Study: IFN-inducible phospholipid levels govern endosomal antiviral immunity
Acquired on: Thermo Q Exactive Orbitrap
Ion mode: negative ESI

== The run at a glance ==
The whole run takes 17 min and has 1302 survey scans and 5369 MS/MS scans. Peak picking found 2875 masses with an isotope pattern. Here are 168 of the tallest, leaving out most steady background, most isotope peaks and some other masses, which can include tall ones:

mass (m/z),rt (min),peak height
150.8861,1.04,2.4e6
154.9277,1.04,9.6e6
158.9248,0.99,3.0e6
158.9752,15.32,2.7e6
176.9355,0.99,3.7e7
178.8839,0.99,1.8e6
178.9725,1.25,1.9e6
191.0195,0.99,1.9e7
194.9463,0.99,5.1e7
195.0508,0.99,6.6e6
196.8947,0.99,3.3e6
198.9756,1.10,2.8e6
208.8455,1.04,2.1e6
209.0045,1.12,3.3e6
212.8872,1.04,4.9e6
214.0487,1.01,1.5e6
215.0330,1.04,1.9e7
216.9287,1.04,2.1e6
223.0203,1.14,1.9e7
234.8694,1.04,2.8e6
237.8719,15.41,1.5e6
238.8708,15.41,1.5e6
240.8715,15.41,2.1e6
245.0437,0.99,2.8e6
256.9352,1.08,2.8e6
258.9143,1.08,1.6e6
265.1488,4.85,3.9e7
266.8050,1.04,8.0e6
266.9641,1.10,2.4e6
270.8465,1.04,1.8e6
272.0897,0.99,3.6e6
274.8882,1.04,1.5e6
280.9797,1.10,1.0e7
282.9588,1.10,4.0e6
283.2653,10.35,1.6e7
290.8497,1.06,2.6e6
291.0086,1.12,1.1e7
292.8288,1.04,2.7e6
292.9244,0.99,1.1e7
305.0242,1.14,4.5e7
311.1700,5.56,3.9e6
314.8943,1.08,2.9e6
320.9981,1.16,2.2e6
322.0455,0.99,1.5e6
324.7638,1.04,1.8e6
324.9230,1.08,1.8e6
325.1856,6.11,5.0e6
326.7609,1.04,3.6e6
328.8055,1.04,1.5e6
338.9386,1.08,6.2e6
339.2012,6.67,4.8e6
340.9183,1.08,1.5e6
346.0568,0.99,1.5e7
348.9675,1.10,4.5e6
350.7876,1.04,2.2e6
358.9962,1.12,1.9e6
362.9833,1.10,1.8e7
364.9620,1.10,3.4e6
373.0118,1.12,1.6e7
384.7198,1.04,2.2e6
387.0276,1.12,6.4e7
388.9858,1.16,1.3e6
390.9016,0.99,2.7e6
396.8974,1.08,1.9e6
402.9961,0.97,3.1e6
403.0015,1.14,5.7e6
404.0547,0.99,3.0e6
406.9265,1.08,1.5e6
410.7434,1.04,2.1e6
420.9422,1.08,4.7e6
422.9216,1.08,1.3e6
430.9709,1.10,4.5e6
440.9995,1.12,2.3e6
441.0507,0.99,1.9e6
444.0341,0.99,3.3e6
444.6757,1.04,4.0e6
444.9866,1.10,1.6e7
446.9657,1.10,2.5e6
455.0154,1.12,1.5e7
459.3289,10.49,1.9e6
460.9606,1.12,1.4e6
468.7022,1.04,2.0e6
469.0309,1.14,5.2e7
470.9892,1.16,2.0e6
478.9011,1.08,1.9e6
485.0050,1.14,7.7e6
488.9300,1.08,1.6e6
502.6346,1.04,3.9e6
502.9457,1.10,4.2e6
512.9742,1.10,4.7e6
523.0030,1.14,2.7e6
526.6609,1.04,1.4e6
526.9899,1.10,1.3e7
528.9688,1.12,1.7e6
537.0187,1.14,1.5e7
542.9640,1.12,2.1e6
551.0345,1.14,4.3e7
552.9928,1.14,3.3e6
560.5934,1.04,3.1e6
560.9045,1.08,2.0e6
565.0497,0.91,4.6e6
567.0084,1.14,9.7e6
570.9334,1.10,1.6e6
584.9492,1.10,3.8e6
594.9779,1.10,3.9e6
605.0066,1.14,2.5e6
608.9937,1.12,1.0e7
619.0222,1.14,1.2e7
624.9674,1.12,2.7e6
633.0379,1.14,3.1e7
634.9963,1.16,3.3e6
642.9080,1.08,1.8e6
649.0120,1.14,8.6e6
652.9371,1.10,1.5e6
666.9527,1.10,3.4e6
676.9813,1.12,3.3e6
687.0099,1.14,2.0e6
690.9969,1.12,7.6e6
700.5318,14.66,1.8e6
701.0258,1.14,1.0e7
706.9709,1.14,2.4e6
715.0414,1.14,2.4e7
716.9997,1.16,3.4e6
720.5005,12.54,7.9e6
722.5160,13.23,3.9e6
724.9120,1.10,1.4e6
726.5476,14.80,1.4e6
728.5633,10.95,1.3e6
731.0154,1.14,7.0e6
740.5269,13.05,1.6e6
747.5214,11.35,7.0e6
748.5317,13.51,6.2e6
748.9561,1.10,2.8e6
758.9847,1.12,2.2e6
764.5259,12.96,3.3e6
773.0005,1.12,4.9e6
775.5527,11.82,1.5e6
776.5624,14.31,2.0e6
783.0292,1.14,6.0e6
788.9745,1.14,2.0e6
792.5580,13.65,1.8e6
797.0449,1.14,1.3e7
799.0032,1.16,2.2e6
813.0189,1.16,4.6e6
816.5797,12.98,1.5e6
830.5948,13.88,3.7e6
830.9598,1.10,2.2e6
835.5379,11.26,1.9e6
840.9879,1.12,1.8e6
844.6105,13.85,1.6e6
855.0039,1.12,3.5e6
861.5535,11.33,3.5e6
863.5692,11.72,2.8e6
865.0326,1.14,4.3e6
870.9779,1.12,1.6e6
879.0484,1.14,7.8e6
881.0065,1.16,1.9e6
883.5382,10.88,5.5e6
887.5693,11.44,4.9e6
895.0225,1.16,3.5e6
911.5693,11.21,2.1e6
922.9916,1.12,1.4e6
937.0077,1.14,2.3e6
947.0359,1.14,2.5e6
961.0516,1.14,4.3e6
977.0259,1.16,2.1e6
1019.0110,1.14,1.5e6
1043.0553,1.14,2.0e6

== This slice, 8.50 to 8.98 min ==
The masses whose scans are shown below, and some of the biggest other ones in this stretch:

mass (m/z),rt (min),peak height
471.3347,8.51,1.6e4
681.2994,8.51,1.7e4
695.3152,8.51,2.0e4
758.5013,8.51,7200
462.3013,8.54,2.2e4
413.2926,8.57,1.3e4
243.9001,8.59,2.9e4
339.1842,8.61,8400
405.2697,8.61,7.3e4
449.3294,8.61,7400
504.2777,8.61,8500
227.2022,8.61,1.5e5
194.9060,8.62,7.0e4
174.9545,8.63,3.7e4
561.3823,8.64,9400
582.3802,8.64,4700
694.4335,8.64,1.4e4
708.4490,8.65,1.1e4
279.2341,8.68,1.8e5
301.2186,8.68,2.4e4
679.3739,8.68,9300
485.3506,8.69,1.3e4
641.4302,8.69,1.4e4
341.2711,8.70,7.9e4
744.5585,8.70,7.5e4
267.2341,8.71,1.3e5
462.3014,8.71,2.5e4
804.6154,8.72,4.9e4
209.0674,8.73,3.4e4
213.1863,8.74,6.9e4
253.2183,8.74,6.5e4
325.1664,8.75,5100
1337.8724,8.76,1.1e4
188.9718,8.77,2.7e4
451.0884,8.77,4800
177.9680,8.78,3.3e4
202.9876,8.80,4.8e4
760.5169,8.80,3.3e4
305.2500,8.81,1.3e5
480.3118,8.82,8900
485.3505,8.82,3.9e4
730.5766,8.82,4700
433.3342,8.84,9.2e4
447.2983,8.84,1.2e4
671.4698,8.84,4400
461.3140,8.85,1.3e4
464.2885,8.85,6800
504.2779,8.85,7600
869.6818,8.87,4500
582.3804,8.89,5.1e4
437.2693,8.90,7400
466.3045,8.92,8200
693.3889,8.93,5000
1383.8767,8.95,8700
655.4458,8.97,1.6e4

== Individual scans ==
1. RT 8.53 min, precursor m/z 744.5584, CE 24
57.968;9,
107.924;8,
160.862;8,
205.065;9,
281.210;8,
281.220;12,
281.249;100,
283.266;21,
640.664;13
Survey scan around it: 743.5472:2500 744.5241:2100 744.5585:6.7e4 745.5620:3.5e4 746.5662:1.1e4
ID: Likely the lipid PE 36:1 (C41H80NO8P, [M-H]-). (p = 0.89)

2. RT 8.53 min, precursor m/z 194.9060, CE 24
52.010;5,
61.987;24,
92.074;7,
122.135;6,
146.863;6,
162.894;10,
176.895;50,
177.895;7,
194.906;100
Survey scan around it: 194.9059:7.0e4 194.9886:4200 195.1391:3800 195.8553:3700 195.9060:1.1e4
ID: Reads as inorganic or metal-containing ion. (p = 0.80)

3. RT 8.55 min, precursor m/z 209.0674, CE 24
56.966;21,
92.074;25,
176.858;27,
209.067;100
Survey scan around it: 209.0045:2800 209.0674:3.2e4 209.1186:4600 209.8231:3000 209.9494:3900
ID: Reads as inorganic or metal-containing ion. A better scan would help confirm this. (p = 0.78)

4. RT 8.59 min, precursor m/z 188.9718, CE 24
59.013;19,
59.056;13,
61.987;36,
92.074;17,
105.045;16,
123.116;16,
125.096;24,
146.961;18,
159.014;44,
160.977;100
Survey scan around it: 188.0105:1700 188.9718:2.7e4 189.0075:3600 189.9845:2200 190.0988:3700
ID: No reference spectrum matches. No formula scored well. Losses from the precursor: CO to 160.977, C2H2O to 146.961.

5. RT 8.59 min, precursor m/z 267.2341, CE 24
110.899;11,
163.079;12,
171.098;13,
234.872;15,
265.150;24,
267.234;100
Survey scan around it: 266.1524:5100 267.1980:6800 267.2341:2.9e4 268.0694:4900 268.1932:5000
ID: Best ion formula, uncertain: C17H31O2-.

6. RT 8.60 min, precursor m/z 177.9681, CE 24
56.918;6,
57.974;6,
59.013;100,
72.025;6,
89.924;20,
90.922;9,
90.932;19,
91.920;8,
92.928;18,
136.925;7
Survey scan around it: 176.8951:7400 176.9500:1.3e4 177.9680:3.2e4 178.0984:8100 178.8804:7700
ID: Reads as inorganic or metal-containing ion. (p = 0.80)

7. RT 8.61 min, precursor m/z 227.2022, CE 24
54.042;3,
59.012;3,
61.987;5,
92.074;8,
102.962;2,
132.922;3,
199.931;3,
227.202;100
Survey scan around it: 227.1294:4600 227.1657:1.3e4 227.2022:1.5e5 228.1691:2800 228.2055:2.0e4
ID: Best ion formula, uncertain: C14H27O2-. A better scan would help confirm this.

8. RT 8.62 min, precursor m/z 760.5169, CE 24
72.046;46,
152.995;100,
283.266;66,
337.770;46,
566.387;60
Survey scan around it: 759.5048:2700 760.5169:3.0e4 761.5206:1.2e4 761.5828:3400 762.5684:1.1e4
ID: Fragments: 283.266 C18H35O2-, 152.995 C3H6O5P-, 72.046 C3H6NO-. Best ion formula, uncertain: C40H75NO10P-. (p = 0.88) Class: Glycerophospholipids.

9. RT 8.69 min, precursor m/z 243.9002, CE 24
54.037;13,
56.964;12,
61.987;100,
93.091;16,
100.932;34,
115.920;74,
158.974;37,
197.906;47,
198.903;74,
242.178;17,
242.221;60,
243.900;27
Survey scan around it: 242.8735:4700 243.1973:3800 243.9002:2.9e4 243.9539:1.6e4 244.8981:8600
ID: Reads as inorganic or metal-containing ion. (p = 0.80) The spectrum may be mixed.

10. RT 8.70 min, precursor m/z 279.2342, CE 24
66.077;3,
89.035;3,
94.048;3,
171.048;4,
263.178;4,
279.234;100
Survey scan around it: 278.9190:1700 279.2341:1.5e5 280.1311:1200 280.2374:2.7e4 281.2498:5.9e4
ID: Best ion formula, uncertain: C18H31O2-.

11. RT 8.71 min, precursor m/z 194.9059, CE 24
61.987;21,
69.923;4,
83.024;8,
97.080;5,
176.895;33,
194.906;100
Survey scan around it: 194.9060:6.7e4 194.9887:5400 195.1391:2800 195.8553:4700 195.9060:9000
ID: Reads as inorganic or metal-containing ion. (p = 0.65)

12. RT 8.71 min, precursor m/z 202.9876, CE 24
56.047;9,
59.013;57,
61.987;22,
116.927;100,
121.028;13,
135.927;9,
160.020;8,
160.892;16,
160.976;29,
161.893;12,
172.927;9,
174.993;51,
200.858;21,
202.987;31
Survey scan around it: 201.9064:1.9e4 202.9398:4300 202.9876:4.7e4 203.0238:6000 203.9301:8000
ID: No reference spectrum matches. No formula scored well. Losses from the precursor: CO to 174.993, C2H2O to 160.976.

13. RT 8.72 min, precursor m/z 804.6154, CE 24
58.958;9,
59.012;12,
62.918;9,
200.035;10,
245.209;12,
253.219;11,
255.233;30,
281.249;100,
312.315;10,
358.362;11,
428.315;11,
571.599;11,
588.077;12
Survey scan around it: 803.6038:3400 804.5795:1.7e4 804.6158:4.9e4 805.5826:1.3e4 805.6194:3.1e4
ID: Fragments: 428.315 C20H47NO6P-, 281.249 C18H33O2-, 255.233 C16H31O2-. Likely the lipid PC O-35:1 (C43H86NO7P, [M+HCOO]-). (p = 0.74)

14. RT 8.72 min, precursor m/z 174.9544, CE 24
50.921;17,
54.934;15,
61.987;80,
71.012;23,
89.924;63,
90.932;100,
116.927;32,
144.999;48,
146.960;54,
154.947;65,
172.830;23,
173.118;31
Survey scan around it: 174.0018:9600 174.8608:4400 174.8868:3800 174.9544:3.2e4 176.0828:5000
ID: Reads as inorganic or metal-containing ion. (p = 0.80)

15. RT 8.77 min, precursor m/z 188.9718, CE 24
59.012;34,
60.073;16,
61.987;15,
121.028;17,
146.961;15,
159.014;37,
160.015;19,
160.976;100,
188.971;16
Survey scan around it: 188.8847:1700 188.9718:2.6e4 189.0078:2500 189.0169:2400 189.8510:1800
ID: Reads as inorganic or metal-containing ion. A better scan would help confirm this. (p = 0.78)

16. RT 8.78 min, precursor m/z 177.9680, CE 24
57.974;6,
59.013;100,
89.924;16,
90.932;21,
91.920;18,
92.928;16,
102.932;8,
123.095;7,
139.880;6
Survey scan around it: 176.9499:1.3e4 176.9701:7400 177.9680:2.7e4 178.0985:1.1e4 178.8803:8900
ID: Reads as inorganic or metal-containing ion. (p = 0.80)

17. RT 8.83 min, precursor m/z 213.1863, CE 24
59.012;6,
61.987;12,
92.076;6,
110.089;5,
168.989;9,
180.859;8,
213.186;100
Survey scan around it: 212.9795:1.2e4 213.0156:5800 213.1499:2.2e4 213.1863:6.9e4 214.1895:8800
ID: Best ion formula, uncertain: C13H25O2-. A better scan would help confirm this.

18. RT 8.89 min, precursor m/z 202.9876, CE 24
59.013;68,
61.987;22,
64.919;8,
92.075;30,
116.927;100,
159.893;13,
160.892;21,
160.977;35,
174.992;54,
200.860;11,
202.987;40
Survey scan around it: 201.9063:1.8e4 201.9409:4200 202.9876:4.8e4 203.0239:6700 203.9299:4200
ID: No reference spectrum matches. No formula scored well. Losses from the precursor: CO to 174.992, C2H2O to 160.977.

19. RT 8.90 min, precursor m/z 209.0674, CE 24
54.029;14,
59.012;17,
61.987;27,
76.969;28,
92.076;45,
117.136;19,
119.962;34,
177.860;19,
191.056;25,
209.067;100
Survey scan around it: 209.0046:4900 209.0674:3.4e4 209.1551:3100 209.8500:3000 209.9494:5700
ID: Reads as inorganic or metal-containing ion. A better scan would help confirm this. (p = 0.78)

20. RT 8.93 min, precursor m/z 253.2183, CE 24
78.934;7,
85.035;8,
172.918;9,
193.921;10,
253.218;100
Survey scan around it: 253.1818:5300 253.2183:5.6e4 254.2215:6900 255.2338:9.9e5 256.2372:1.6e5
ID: Best ion formula, uncertain: C16H29O2-.

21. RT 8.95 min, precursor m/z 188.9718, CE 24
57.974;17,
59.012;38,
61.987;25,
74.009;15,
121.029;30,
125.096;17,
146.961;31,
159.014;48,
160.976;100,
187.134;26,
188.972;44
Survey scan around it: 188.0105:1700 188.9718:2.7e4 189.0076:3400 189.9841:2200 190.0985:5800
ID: Reads as inorganic or metal-containing ion. A better scan would help confirm this. (p = 0.78)

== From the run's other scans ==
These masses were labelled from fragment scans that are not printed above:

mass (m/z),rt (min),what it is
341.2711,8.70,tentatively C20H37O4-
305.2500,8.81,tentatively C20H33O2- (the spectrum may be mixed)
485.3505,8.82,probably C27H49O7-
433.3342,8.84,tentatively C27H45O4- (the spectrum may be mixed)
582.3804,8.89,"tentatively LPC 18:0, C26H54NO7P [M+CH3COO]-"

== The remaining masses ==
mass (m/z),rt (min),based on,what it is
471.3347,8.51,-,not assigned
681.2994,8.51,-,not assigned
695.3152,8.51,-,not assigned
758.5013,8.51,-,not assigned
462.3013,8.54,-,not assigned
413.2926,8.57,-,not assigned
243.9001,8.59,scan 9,probably an inorganic or metal-containing ion
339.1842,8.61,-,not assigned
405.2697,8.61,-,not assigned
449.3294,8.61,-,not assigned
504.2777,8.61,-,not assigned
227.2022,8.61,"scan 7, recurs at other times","tentatively C14H27O2- (perhaps background, or a peak's tail)"
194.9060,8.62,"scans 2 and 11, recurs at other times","probably an inorganic or metal-containing ion (perhaps background, or a peak's tail)"
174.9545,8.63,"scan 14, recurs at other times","probably an inorganic or metal-containing ion (perhaps background, or a peak's tail)"
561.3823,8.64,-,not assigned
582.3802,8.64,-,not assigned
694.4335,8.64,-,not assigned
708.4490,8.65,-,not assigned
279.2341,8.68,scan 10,tentatively C18H31O2-
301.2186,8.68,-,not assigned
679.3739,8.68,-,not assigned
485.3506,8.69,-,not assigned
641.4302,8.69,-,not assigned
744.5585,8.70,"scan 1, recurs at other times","likely PE 36:1, C41H80NO8P [M-H]- (perhaps background, or a peak's tail)"
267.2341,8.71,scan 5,tentatively C17H31O2-
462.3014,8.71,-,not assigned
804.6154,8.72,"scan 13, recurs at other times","likely PC O-35:1, C43H86NO7P [M+HCOO]- (perhaps background, or a peak's tail)"
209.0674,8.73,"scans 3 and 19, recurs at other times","probably an inorganic or metal-containing ion (perhaps background, or a peak's tail)"
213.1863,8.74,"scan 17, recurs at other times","tentatively C13H25O2- (perhaps background, or a peak's tail)"
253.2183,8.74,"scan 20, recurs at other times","tentatively C16H29O2- (perhaps background, or a peak's tail)"
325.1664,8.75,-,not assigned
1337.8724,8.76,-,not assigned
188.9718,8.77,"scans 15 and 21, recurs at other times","probably an inorganic or metal-containing ion (perhaps background, or a peak's tail)"
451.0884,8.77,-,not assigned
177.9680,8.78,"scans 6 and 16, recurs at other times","probably an inorganic or metal-containing ion (perhaps background, or a peak's tail)"
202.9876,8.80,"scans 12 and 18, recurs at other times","not assigned (perhaps background, or a peak's tail)"
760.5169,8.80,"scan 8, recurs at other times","tentatively C40H75NO10P- (perhaps background, or a peak's tail)"
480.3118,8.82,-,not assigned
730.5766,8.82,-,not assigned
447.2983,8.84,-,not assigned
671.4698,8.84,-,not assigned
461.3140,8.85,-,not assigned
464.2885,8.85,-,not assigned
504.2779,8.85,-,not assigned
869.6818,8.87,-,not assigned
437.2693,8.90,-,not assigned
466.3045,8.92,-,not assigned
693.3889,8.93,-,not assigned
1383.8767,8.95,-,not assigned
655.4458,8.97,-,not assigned